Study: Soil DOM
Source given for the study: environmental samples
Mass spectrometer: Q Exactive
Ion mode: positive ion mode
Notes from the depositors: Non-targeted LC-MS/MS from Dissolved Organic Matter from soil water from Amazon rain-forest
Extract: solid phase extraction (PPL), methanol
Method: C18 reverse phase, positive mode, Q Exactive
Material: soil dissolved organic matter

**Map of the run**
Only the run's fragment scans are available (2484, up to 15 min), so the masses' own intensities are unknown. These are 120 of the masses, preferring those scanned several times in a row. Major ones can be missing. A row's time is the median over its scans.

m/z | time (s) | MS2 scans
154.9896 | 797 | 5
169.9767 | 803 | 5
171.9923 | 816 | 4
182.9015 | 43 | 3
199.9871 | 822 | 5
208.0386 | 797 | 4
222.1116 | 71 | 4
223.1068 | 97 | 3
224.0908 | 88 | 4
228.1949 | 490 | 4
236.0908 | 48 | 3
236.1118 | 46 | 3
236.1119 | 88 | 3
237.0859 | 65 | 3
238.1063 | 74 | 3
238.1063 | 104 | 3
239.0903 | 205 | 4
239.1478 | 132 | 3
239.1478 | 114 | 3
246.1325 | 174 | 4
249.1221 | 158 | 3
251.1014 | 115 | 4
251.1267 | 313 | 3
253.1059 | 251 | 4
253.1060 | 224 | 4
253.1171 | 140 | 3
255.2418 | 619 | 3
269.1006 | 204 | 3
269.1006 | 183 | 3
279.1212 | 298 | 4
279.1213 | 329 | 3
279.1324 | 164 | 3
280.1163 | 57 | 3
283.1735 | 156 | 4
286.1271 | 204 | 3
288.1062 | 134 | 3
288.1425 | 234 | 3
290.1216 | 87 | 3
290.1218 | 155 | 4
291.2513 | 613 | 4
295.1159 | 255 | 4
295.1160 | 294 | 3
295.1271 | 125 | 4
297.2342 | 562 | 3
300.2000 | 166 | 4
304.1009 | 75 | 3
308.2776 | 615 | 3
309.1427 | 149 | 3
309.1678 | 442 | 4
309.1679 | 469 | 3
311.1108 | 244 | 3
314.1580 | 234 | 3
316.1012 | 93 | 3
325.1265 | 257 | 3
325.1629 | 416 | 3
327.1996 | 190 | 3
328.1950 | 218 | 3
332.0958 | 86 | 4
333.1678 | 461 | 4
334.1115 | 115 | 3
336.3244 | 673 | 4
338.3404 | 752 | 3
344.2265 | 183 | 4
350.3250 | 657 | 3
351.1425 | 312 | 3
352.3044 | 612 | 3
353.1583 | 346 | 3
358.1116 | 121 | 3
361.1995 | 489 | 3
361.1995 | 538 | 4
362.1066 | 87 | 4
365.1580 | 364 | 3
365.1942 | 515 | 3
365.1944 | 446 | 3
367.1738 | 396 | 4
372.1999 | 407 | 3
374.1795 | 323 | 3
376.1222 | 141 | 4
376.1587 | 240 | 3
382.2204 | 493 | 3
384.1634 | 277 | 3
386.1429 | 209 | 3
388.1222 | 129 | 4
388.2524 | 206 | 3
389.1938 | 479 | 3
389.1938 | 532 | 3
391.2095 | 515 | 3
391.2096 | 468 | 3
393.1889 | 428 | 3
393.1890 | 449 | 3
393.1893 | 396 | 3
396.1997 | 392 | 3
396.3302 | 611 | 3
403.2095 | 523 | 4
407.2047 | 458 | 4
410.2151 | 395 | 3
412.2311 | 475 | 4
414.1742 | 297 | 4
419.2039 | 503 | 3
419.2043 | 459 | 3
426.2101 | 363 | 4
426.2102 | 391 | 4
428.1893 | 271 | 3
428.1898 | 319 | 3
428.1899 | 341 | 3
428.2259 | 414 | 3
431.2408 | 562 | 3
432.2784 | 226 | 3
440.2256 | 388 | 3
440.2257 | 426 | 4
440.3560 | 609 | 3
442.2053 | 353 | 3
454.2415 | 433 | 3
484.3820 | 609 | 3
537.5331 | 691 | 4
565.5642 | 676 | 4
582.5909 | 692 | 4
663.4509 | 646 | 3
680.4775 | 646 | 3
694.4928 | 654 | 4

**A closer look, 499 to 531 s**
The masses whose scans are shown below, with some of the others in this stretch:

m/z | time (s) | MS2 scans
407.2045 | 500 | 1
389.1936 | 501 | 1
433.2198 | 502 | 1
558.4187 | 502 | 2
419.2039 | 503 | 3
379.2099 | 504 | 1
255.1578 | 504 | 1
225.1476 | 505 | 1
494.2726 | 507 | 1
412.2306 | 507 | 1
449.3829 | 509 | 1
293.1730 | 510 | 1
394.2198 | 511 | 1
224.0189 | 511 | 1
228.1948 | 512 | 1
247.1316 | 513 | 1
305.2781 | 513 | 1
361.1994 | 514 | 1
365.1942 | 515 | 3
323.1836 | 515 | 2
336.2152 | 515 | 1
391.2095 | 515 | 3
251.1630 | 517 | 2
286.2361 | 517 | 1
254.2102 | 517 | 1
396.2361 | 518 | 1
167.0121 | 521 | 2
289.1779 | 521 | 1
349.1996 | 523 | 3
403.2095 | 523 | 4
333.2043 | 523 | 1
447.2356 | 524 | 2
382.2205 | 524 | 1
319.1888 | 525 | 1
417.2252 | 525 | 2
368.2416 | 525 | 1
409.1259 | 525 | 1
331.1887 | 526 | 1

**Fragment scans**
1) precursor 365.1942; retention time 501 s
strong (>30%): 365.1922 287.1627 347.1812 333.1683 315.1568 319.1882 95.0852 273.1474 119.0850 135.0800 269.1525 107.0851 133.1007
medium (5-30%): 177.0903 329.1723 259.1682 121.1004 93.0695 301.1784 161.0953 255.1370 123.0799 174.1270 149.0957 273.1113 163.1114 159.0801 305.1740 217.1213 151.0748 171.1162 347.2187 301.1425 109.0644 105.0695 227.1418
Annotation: Composition C20H29O6+; not identified further. (p = 1.00).
Annotated peaks: m/z 365.1922 precursor | m/z 333.1683 C19H25O5+ (loss of CH4O) | m/z 329.1723 C20H25O4+ (loss of 2 H2O) | m/z 319.1882 C19H27O4+ (loss of CH2O2) | m/z 315.1568 C19H23O4+ | m/z 305.1740 C18H25O4+ (loss of C2H4O2) | m/z 301.1784 C19H25O3+ (loss of CH2O2 + H2O) | m/z 301.1425 C18H21O4+ | m/z 287.1627 C18H23O3+ (loss of C2H6O3) | m/z 273.1474 C17H21O3+ (loss of C3H8O3) | m/z 269.1525 C18H21O2+ | m/z 259.1682 C17H23O2+ (loss of C3H6O4) | m/z 255.1370 C17H19O2+ | m/z 227.1418 C16H19O+ (loss of C4H10O5) | m/z 217.1213 C14H17O2+ (loss of C6H12O4) | m/z 177.0903 C11H13O2+ (loss of C9H16O4) | m/z 171.1162 C13H15+ (loss of C7H14O6) | m/z 163.1114 C11H15O+ | m/z 161.0953 C11H13O+ | m/z 159.0801 C11H11O+ | m/z 151.0748 C9H11O2+ | m/z 149.0957 C10H13O+ | m/z 135.0800 C9H11O+ | m/z 133.1007 C10H13+ | m/z 123.0799 C8H11O+ | m/z 121.1004 C9H13+ | m/z 119.0850 C9H11+ | m/z 109.0644 C7H9O+ | m/z 107.0851 C8H11+ | m/z 105.0695 C8H9+ | m/z 95.0852 C7H11+ | m/z 93.0695 C7H9+

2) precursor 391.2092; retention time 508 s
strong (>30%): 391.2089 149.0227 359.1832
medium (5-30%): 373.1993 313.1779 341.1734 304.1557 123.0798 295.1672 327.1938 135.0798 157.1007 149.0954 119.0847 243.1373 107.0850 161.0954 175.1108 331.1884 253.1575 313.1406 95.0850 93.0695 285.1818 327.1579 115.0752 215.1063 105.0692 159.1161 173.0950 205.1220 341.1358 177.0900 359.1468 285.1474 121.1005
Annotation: Composition C22H31O6+; not identified further. (p = 1.00).
Annotated peaks: m/z 391.2089 precursor | m/z 373.1993 C22H29O5+ (loss of H2O) | m/z 359.1832 C21H27O5+ (loss of CH4O) | m/z 341.1734 C21H25O4+ | m/z 331.1884 C20H27O4+ (loss of C2H4O2) | m/z 327.1938 C21H27O3+ (loss of CH2O2 + H2O) | m/z 327.1579 C20H23O4+ | m/z 313.1779 C20H25O3+ (loss of C2H6O3) | m/z 295.1672 C20H23O2+ | m/z 285.1474 C18H21O3+ (loss of C4H10O3) | m/z 253.1575 C18H21O+ (loss of C4H10O5) | m/z 243.1373 C16H19O2+ (loss of C6H12O4) | m/z 215.1063 C14H15O2+ (loss of C8H16O4) | m/z 205.1220 C13H17O2+ (loss of C9H14O4) | m/z 177.0900 C11H13O2+ | m/z 175.1108 C12H15O+ | m/z 173.0950 C12H13O+ | m/z 161.0954 C11H13O+ | m/z 159.1161 C12H15+ | m/z 157.1007 C12H13+ | m/z 149.0954 C10H13O+ | m/z 149.0227 C8H5O3+ | m/z 135.0798 C9H11O+ | m/z 123.0798 C8H11O+ | m/z 121.1005 C9H13+ | m/z 119.0847 C9H11+ | m/z 115.0752 C6H11O2+ | m/z 107.0850 C8H11+ | m/z 105.0692 C8H9+ | m/z 95.0850 C7H11+ | m/z 93.0695 C7H9+

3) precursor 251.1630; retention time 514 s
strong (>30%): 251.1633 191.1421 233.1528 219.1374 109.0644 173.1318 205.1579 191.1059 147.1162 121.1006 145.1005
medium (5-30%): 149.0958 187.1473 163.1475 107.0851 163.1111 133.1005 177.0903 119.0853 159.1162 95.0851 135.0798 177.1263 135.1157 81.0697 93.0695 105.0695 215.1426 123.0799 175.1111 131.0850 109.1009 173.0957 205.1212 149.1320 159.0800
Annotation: Composition C15H23O3+; not identified further. (p = 1.00).
Annotated peaks: m/z 251.1633 precursor | m/z 233.1528 C15H21O2+ (loss of H2O) | m/z 219.1374 C14H19O2+ (loss of CH4O) | m/z 215.1426 C15H19O+ (loss of 2 H2O) | m/z 205.1579 C14H21O+ (loss of CH2O2) | m/z 205.1212 C13H17O2+ (loss of C2H6O) | m/z 191.1421 C13H19O+ (loss of C2H4O2) | m/z 191.1059 C12H15O2+ (loss of C3H8O) | m/z 187.1473 C14H19+ (loss of CH2O2 + H2O) | m/z 177.1263 C12H17O+ (loss of C3H6O2) | m/z 177.0903 C11H13O2+ (loss of C4H10O) | m/z 175.1111 C12H15O+ (loss of C3H8O2) | m/z 173.1318 C13H17+ (loss of C2H6O3) | m/z 173.0957 C12H13O+ | m/z 163.1475 C12H19+ (loss of C3H4O3) | m/z 163.1111 C11H15O+ (loss of C4H8O2) | m/z 159.1162 C12H15+ (loss of C3H8O3) | m/z 149.1320 C11H17+ (loss of C4H6O3) | m/z 149.0958 C10H13O+ (loss of C5H10O2) | m/z 147.1162 C11H15+ (loss of C4H8O3) | m/z 145.1005 C11H13+ (loss of C4H10O3) | m/z 135.1157 C10H15+ (loss of C5H8O3) | m/z 135.0798 C9H11O+ (loss of C6H12O2) | m/z 133.1005 C10H13+ (loss of C5H10O3) | m/z 131.0850 C10H11+ (loss of C5H12O3) | m/z 123.0799 C8H11O+ (loss of C7H12O2) | m/z 121.1006 C9H13+ (loss of C6H10O3) | m/z 119.0853 C9H11+ (loss of C6H12O3) | m/z 109.1009 C8H13+ (loss of C7H10O3) | m/z 109.0644 C7H9O+ (loss of C8H14O2) | m/z 107.0851 C8H11+ (loss of C7H12O3) | m/z 105.0695 C8H9+ (loss of C7H14O3) | m/z 95.0851 C7H11+ (loss of C8H12O3) | m/z 93.0695 C7H9+ (loss of C8H14O3) | m/z 81.0697 C6H9+ (loss of C9H14O3)

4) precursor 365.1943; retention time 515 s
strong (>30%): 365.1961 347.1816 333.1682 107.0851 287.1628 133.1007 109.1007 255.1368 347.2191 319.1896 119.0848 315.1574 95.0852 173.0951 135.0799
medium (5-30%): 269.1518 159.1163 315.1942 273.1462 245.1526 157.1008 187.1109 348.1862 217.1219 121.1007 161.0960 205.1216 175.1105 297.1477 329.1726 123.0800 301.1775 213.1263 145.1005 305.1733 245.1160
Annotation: Likely formula C20H28O6 ([M+H]+, ion C20H29O6+). (p = 0.83).
Annotated peaks: m/z 365.1961 precursor | m/z 333.1682 C19H25O5+ (loss of CH4O) | m/z 329.1726 C20H25O4+ (loss of 2 H2O) | m/z 319.1896 C19H27O4+ (loss of CH2O2) | m/z 315.1574 C19H23O4+ | m/z 305.1733 C18H25O4+ (loss of C2H4O2) | m/z 297.1477 C19H21O3+ | m/z 287.1628 C18H23O3+ (loss of C2H6O3) | m/z 269.1518 C18H21O2+ | m/z 255.1368 C17H19O2+ | m/z 245.1526 C16H21O2+ (loss of C4H8O4) | m/z 245.1160 C15H17O3+ (loss of C5H12O3) | m/z 217.1219 C14H17O2+ (loss of C6H12O4) | m/z 213.1263 C15H17O+ (loss of C5H12O5) | m/z 205.1216 C13H17O2+ (loss of C7H12O4) | m/z 187.1109 C13H15O+ (loss of C7H14O5) | m/z 175.1105 C12H15O+ (loss of C8H14O5) | m/z 173.0951 C12H13O+ (loss of C8H16O5) | m/z 161.0960 C11H13O+ | m/z 159.1163 C12H15+ | m/z 157.1008 C12H13+ | m/z 145.1005 C11H13+ | m/z 135.0799 C9H11O+ | m/z 133.1007 C10H13+ | m/z 123.0800 C8H11O+ | m/z 121.1007 C9H13+ | m/z 119.0848 C9H11+ | m/z 109.1007 C8H13+ | m/z 107.0851 C8H11+ | m/z 95.0852 C7H11+

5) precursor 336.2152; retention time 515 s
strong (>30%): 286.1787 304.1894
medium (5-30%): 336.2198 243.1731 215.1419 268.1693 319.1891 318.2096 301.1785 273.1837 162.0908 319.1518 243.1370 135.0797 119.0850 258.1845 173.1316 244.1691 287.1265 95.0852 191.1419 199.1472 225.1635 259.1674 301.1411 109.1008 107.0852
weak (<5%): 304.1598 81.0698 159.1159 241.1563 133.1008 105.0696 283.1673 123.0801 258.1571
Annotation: Composition C19H30NO4+; not identified further. (p = 0.99).
Annotated peaks: m/z 319.1891 C19H27O4+ (loss of NH3) | m/z 304.1894 C18H26NO3+ (loss of CH4O) | m/z 301.1785 C19H25O3+ (loss of H2O + NH3) | m/z 286.1787 C18H24NO2+ | m/z 273.1837 C18H25O2+ (loss of CH5NO2) | m/z 268.1693 C18H22NO+ | m/z 259.1674 C17H23O2+ (loss of C2H7NO2) | m/z 258.1845 C17H24NO+ (loss of C2H6O3) | m/z 244.1691 C16H22NO+ (loss of C3H8O3) | m/z 243.1731 C17H23O+ (loss of C2H7NO3) | m/z 243.1370 C16H19O2+ | m/z 225.1635 C17H21+ | m/z 215.1419 C15H19O+ (loss of C4H11NO3) | m/z 199.1472 C15H19+ (loss of C4H11NO4) | m/z 191.1419 C13H19O+ (loss of C6H11NO3) | m/z 173.1316 C13H17+ (loss of C6H13NO4) | m/z 162.0908 C10H12NO+ (loss of C9H18O3) | m/z 159.1159 C12H15+ (loss of C7H15NO4) | m/z 135.0797 C9H11O+ | m/z 119.0850 C9H11+ | m/z 109.1008 C8H13+ | m/z 107.0852 C8H11+ | m/z 95.0852 C7H11+ | m/z 81.0698 C6H9+

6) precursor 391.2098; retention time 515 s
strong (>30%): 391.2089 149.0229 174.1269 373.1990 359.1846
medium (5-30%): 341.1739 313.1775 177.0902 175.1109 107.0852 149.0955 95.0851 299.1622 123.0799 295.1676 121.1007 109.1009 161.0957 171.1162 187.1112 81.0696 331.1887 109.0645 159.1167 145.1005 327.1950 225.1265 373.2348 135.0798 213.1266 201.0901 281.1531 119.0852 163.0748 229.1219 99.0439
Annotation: Tentatively Neoquassin, COC1=CC(C)C2CC3OC(O)CC4C(C)=C(OC)C(=O)C(C2(C)C1=O)C34C (C22H30O6, [M+H]+). (p = 0.55).
Structure candidates for C22H30O6 [M+H]+, most likely first: Neoquassin, COC1=CC(C)C2CC3OC(O)CC4C(C)=C(OC)C(=O)C(C2(C)C1=O)C34C 55% | COC(OC)C12CCC34C(CCC5C(C)C(=O)C=CC53C)CC1C4OC(=O)O2 4% | Picrasin D, COC1=CC(C)C2CC3OC(=O)CC4C(C)C5OCOC5C(C2(C)C1=O)C34C 3% | other 38%
Annotated peaks: m/z 391.2089 precursor | m/z 373.1990 C22H29O5+ (loss of H2O) | m/z 359.1846 C21H27O5+ (loss of CH4O) | m/z 341.1739 C21H25O4+ | m/z 331.1887 C20H27O4+ (loss of C2H4O2) | m/z 327.1950 C21H27O3+ (loss of CH2O2 + H2O) | m/z 313.1775 C20H25O3+ (loss of C2H6O3) | m/z 299.1622 C19H23O3+ (loss of C3H8O3) | m/z 295.1676 C20H23O2+ | m/z 281.1531 C19H21O2+ | m/z 229.1219 C15H17O2+ (loss of C7H14O4) | m/z 225.1265 C16H17O+ (loss of C6H14O5) | m/z 213.1266 C15H17O+ (loss of C7H14O5) | m/z 201.0901 C13H13O2+ (loss of C9H18O4) | m/z 187.1112 C13H15O+ | m/z 177.0902 C11H13O2+ | m/z 175.1109 C12H15O+ | m/z 171.1162 C13H15+ | m/z 163.0748 C10H11O2+ | m/z 161.0957 C11H13O+ | m/z 159.1167 C12H15+ | m/z 149.0955 C10H13O+ | m/z 149.0229 C8H5O3+ | m/z 145.1005 C11H13+ | m/z 135.0798 C9H11O+ | m/z 123.0799 C8H11O+ | m/z 121.1007 C9H13+ | m/z 119.0852 C9H11+ | m/z 109.1009 C8H13+ | m/z 109.0645 C7H9O+ | m/z 107.0852 C8H11+ | m/z 99.0439 C5H7O2+ | m/z 95.0851 C7H11+ | m/z 81.0696 C6H9+

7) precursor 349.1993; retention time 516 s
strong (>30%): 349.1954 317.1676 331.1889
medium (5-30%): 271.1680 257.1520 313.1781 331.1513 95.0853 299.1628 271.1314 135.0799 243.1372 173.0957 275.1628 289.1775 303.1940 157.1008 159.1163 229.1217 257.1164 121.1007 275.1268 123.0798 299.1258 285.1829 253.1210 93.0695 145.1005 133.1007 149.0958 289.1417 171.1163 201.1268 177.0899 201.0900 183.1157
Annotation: Neutral losses: H2O to 331.1889, 2 H2O to 313.1781, CH2O2 to 303.1940, C2H4O2 to 289.1775. By mass alone: 171.1163 C13H15+, 159.1163 C12H15+, 157.1008 C12H13+, 149.0958 C10H13O+, 145.1005 C11H13+, 135.0799 C9H11O+, 133.1007 C10H13+, 123.0798 C8H11O+, 121.1007 C9H13+, 95.0853 C7H11+, 93.0695 C7H9+.

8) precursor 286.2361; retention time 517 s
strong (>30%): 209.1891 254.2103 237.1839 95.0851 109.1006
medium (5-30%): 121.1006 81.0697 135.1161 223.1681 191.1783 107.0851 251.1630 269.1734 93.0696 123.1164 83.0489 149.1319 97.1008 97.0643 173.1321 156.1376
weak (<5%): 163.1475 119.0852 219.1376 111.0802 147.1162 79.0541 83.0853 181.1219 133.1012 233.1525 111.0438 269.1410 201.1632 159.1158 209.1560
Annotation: Composition C16H32NO3+; not identified further. (p = 0.98).
Annotated peaks: m/z 254.2103 C15H28NO2+ (loss of CH4O) | m/z 237.1839 C15H25O2+ | m/z 223.1681 C14H23O2+ | m/z 209.1891 C14H25O+ (loss of C2H7NO2) | m/z 191.1783 C14H23+ | m/z 173.1321 C13H17+ | m/z 156.1376 C9H18NO+ (loss of C7H14O2) | m/z 149.1319 C11H17+ | m/z 147.1162 C11H15+ | m/z 135.1161 C10H15+ | m/z 133.1012 C10H13+ | m/z 123.1164 C9H15+ (loss of C7H17NO3) | m/z 121.1006 C9H13+ | m/z 119.0852 C9H11+ | m/z 111.0802 C7H11O+ (loss of C9H21NO2) | m/z 111.0438 C6H7O2+ | m/z 109.1006 C8H13+ (loss of C8H19NO3) | m/z 107.0851 C8H11+ | m/z 97.1008 C7H13+ (loss of C9H19NO3) | m/z 97.0643 C6H9O+ (loss of C10H23NO2) | m/z 95.0851 C7H11+ (loss of C9H21NO3) | m/z 93.0696 C7H9+ | m/z 83.0853 C6H11+ | m/z 83.0489 C5H7O+ | m/z 81.0697 C6H9+ | m/z 79.0541 C6H7+

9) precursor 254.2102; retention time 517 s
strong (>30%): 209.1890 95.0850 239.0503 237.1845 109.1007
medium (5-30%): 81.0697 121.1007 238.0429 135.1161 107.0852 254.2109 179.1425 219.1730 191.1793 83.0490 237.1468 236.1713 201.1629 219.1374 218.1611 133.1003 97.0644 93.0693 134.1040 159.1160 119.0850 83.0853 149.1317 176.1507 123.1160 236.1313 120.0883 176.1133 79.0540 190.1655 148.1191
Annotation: Composition C15H28NO2+; not identified further. (p = 1.00).
Annotated peaks: m/z 254.2109 precursor | m/z 237.1845 C15H25O2+ (loss of NH3) | m/z 219.1730 C15H23O+ (loss of H2O + NH3) | m/z 209.1890 C14H25O+ (loss of CH3NO) | m/z 201.1629 C15H21+ (loss of 2 H2O + NH3) | m/z 191.1793 C14H23+ (loss of CH5NO2) | m/z 179.1425 C12H19O+ (loss of C3H9NO) | m/z 159.1160 C12H15+ | m/z 149.1317 C11H17+ (loss of C4H11NO2) | m/z 135.1161 C10H15+ (loss of C5H13NO2) | m/z 133.1003 C10H13+ | m/z 123.1160 C9H15+ (loss of C6H13NO2) | m/z 121.1007 C9H13+ (loss of C6H15NO2) | m/z 119.0850 C9H11+ | m/z 109.1007 C8H13+ (loss of C7H15NO2) | m/z 107.0852 C8H11+ (loss of C7H17NO2) | m/z 97.0644 C6H9O+ (loss of C9H19NO) | m/z 95.0850 C7H11+ (loss of C8H17NO2) | m/z 93.0693 C7H9+ (loss of C8H19NO2) | m/z 83.0853 C6H11+ (loss of C9H17NO2) | m/z 83.0490 C5H7O+ (loss of C10H21NO) | m/z 81.0697 C6H9+ (loss of C9H19NO2) | m/z 79.0540 C6H7+ (loss of C9H21NO2)

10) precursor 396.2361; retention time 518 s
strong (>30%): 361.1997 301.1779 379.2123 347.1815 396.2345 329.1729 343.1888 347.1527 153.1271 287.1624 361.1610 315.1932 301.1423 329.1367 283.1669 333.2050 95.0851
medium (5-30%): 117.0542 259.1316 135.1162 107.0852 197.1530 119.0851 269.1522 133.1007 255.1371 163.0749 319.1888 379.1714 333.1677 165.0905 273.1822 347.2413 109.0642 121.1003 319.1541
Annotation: Best ion formula, uncertain: C21H34NO6+. (p = 0.89).
Annotated peaks: m/z 396.2345 precursor | m/z 361.1997 C21H29O5+ (loss of H2O + NH3) | m/z 343.1888 C21H27O4+ (loss of 2 H2O + NH3) | m/z 333.2050 C20H29O4+ (loss of CH5NO2) | m/z 333.1677 C19H25O5+ | m/z 329.1729 C20H25O4+ | m/z 319.1888 C19H27O4+ (loss of C2H7NO2) | m/z 315.1932 C20H27O3+ | m/z 301.1779 C19H25O3+ | m/z 301.1423 C18H21O4+ | m/z 287.1624 C18H23O3+ | m/z 269.1522 C18H21O2+ | m/z 197.1530 C12H21O2+ (loss of C9H13NO4) | m/z 165.0905 C10H13O2+ | m/z 163.0749 C10H11O2+ | m/z 153.1271 C10H17O+ | m/z 135.1162 C10H15+ | m/z 133.1007 C10H13+ | m/z 121.1003 C9H13+ | m/z 119.0851 C9H11+ | m/z 117.0542 C5H9O3+ | m/z 109.0642 C7H9O+ | m/z 107.0852 C8H11+ | m/z 95.0851 C7H11+

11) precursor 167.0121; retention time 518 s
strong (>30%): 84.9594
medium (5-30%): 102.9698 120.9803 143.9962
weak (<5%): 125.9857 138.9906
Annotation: Reads as inorganic or metal-containing ion. (p = 0.80)

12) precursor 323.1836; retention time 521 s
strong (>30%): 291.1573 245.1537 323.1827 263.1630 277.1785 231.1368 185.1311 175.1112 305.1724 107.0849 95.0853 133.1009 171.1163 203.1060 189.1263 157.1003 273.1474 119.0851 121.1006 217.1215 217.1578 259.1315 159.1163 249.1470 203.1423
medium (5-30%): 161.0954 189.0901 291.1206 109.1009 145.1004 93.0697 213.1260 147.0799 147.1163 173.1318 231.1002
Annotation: Composition C18H27O5+; not identified further. (p = 1.00).
Annotated peaks: m/z 323.1827 precursor | m/z 291.1573 C17H23O4+ (loss of CH4O) | m/z 277.1785 C17H25O3+ (loss of CH2O2) | m/z 273.1474 C17H21O3+ | m/z 263.1630 C16H23O3+ (loss of C2H4O2) | m/z 259.1315 C16H19O3+ | m/z 249.1470 C15H21O3+ (loss of C3H6O2) | m/z 231.1368 C15H19O2+ (loss of C3H8O3) | m/z 217.1578 C15H21O+ (loss of C3H6O4) | m/z 217.1215 C14H17O2+ (loss of C4H10O3) | m/z 213.1260 C15H17O+ | m/z 203.1423 C14H19O+ (loss of C4H8O4) | m/z 203.1060 C13H15O2+ (loss of C5H12O3) | m/z 189.1263 C13H17O+ (loss of C5H10O4) | m/z 189.0901 C12H13O2+ (loss of C6H14O3) | m/z 185.1311 C14H17+ (loss of C4H10O5) | m/z 175.1112 C12H15O+ (loss of C6H12O4) | m/z 173.1318 C13H17+ (loss of C5H10O5) | m/z 171.1163 C13H15+ (loss of C5H12O5) | m/z 161.0954 C11H13O+ (loss of C7H14O4) | m/z 159.1163 C12H15+ (loss of C6H12O5) | m/z 157.1003 C12H13+ (loss of C6H14O5) | m/z 147.1163 C11H15+ (loss of C7H12O5) | m/z 147.0799 C10H11O+ (loss of C8H16O4) | m/z 145.1004 C11H13+ (loss of C7H14O5) | m/z 133.1009 C10H13+ (loss of C8H14O5) | m/z 121.1006 C9H13+ | m/z 119.0851 C9H11+ | m/z 109.1009 C8H13+ | m/z 107.0849 C8H11+ | m/z 95.0853 C7H11+ | m/z 93.0697 C7H9+

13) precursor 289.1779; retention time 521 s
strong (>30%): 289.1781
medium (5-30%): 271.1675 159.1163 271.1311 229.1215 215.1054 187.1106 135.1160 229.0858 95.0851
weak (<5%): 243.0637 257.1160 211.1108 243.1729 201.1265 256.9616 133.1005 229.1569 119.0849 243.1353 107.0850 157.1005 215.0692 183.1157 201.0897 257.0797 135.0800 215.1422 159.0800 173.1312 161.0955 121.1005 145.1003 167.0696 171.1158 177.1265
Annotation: Best ion formula, uncertain: C18H25O3+. (p = 0.88).
Annotated peaks: m/z 289.1781 precursor | m/z 271.1675 C18H23O2+ (loss of H2O) | m/z 243.1729 C17H23O+ (loss of CH2O2) | m/z 229.1569 C16H21O+ (loss of C2H4O2) | m/z 229.1215 C15H17O2+ (loss of C3H8O) | m/z 215.1422 C15H19O+ (loss of C3H6O2) | m/z 215.1054 C14H15O2+ (loss of C4H10O) | m/z 211.1108 C15H15O+ | m/z 201.1265 C14H17O+ (loss of C4H8O2) | m/z 201.0897 C13H13O2+ (loss of C5H12O) | m/z 187.1106 C13H15O+ (loss of C5H10O2) | m/z 183.1157 C14H15+ (loss of C4H10O3) | m/z 177.1265 C12H17O+ (loss of C6H8O2) | m/z 173.1312 C13H17+ (loss of C5H8O3) | m/z 171.1158 C13H15+ (loss of C5H10O3) | m/z 167.0696 C9H11O3+ (loss of C9H14) | m/z 161.0955 C11H13O+ (loss of C7H12O2) | m/z 159.1163 C12H15+ (loss of C6H10O3) | m/z 159.0800 C11H11O+ (loss of C7H14O2) | m/z 157.1005 C12H13+ (loss of C6H12O3) | m/z 145.1003 C11H13+ (loss of C7H12O3) | m/z 135.1160 C10H15+ (loss of C8H10O3) | m/z 135.0800 C9H11O+ (loss of C9H14O2) | m/z 133.1005 C10H13+ (loss of C8H12O3) | m/z 121.1005 C9H13+ (loss of C9H12O3) | m/z 119.0849 C9H11+ (loss of C9H14O3) | m/z 107.0850 C8H11+ (loss of C10H14O3) | m/z 95.0851 C7H11+ (loss of C11H14O3)

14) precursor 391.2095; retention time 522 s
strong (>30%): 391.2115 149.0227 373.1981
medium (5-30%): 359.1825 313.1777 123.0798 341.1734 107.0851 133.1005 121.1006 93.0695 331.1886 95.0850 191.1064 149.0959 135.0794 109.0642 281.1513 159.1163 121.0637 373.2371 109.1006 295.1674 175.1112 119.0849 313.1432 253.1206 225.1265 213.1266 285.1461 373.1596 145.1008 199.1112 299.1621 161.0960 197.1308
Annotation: Tentatively Neoquassin, COC1=CC(C)C2CC3OC(O)CC4C(C)=C(OC)C(=O)C(C2(C)C1=O)C34C (C22H30O6, [M+H]+). (p = 0.51).
Structure candidates for C22H30O6 [M+H]+, most likely first: Neoquassin, COC1=CC(C)C2CC3OC(O)CC4C(C)=C(OC)C(=O)C(C2(C)C1=O)C34C 51% | COC1=CCC2CC3OC(OC)CC4C(C)=C(OC)C(=O)C(C2(C)C1=O)C34C 8% | COC1=CC(C)C2CC(O)C3(C)C(CC=O)C(C)=C(OC)C(=O)C3C2(C)C1=O 8% | other 33%
Annotated peaks: m/z 391.2115 precursor | m/z 341.1734 C21H25O4+ | m/z 331.1886 C20H27O4+ (loss of C2H4O2) | m/z 313.1777 C20H25O3+ (loss of C2H6O3) | m/z 299.1621 C19H23O3+ (loss of C3H8O3) | m/z 295.1674 C20H23O2+ | m/z 225.1265 C16H17O+ (loss of C6H14O5) | m/z 213.1266 C15H17O+ (loss of C7H14O5) | m/z 199.1112 C14H15O+ (loss of C8H16O5) | m/z 197.1308 C15H17+ (loss of C7H14O6) | m/z 191.1064 C12H15O2+ | m/z 175.1112 C12H15O+ | m/z 161.0960 C11H13O+ | m/z 159.1163 C12H15+ | m/z 149.0959 C10H13O+ | m/z 149.0227 C8H5O3+ | m/z 145.1008 C11H13+ | m/z 135.0794 C9H11O+ | m/z 133.1005 C10H13+ | m/z 123.0798 C8H11O+ | m/z 121.1006 C9H13+ | m/z 121.0637 C8H9O+ | m/z 119.0849 C9H11+ | m/z 109.1006 C8H13+ | m/z 109.0642 C7H9O+ | m/z 107.0851 C8H11+ | m/z 95.0850 C7H11+ | m/z 93.0695 C7H9+

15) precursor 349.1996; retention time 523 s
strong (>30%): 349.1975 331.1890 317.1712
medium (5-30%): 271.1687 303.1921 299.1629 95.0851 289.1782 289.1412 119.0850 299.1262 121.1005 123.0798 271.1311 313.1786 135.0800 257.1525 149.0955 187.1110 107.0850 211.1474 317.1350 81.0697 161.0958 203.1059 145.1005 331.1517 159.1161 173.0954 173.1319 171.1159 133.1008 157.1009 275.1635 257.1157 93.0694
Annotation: Likely formula C20H28O5 ([M+H]+, ion C20H29O5+). (p = 0.75).
Annotated peaks: m/z 349.1975 precursor | m/z 331.1890 C20H27O4+ (loss of H2O) | m/z 313.1786 C20H25O3+ (loss of 2 H2O) | m/z 299.1629 C19H23O3+ | m/z 289.1782 C18H25O3+ (loss of C2H4O2) | m/z 275.1635 C17H23O3+ (loss of C3H6O2) | m/z 271.1687 C18H23O2+ (loss of C2H6O3) | m/z 271.1311 C17H19O3+ | m/z 257.1525 C17H21O2+ (loss of C3H8O3) | m/z 211.1474 C16H19+ (loss of C4H10O5) | m/z 203.1059 C13H15O2+ (loss of C7H14O3) | m/z 187.1110 C13H15O+ (loss of C7H14O4) | m/z 173.1319 C13H17+ (loss of C7H12O5) | m/z 173.0954 C12H13O+ (loss of C8H16O4) | m/z 171.1159 C13H15+ (loss of C7H14O5) | m/z 161.0958 C11H13O+ (loss of C9H16O4) | m/z 159.1161 C12H15+ (loss of C8H14O5) | m/z 157.1009 C12H13+ (loss of C8H16O5) | m/z 149.0955 C10H13O+ | m/z 145.1005 C11H13+ | m/z 135.0800 C9H11O+ | m/z 133.1008 C10H13+ | m/z 123.0798 C8H11O+ | m/z 121.1005 C9H13+ | m/z 119.0850 C9H11+ | m/z 107.0850 C8H11+ | m/z 95.0851 C7H11+ | m/z 93.0694 C7H9+ | m/z 81.0697 C6H9+

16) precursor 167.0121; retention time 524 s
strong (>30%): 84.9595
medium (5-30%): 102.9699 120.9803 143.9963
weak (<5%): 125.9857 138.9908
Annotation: Reads as inorganic or metal-containing ion. (p = 0.80)

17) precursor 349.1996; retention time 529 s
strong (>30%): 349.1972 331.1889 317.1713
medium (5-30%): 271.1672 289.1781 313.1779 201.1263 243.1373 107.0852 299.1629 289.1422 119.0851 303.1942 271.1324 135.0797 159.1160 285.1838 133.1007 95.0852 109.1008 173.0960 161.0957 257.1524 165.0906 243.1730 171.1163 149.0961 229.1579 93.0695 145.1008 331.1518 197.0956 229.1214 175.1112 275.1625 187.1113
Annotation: Neutral losses: H2O to 331.1889, 2 H2O to 313.1779, CH2O2 to 303.1942, C2H4O2 to 289.1781. By mass alone: 171.1163 C13H15+, 165.0906 C10H13O2+, 159.1160 C12H15+, 145.1008 C11H13+, 135.0797 C9H11O+, 133.1007 C10H13+, 119.0851 C9H11+, 109.1008 C8H13+, 107.0852 C8H11+, 95.0852 C7H11+, 93.0695 C7H9+.

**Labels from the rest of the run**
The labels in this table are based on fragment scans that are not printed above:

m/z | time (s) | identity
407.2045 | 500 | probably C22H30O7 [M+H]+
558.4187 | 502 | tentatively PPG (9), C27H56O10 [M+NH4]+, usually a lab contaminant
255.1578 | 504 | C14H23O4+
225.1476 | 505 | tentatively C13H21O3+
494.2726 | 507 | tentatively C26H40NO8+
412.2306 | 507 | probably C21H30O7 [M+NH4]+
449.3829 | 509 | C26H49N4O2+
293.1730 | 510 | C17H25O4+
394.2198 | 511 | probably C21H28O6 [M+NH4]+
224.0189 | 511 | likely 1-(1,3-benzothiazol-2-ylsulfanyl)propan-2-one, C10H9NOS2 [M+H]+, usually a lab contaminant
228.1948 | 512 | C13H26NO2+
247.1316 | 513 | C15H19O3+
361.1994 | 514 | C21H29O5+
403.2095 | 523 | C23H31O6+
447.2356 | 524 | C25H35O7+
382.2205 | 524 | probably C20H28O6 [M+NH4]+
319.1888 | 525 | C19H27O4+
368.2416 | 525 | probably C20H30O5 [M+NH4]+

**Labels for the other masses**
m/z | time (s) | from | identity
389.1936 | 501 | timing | probably [M+H-H2O]+ of the molecule that gives 407.2045 (C22H30O7)
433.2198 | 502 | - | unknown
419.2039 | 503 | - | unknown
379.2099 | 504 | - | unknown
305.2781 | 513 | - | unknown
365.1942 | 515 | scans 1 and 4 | probably C20H28O6 [M+H]+
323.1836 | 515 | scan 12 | C18H27O5+
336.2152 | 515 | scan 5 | C19H30NO4+
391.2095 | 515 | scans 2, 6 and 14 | tentatively Neoquassin, C22H30O6 [M+H]+
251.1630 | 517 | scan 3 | C15H23O3+
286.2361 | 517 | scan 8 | C16H32NO3+
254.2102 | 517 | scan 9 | C15H28NO2+
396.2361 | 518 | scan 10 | tentatively C21H34NO6+
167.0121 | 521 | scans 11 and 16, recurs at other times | probably an inorganic or metal-containing ion (perhaps background, or a peak's tail)
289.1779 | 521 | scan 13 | tentatively C18H25O3+
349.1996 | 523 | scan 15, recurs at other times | probably C20H28O5 [M+H]+ (perhaps background, or a peak's tail)
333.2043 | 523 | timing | probably [M+H-H2O]+ of the molecule that gives 368.2416 (C20H30O5)
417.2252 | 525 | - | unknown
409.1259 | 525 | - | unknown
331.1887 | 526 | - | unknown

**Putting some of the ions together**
- At 500 s, 2 masses probably come from one molecule, C22H30O7: 407.2045 [M+H]+ and 389.1936 [M+H-H2O]+.
- At 525 s, 2 masses probably come from one molecule, C20H30O5: 368.2416 [M+NH4]+ and 333.2043 [M+H-H2O]+.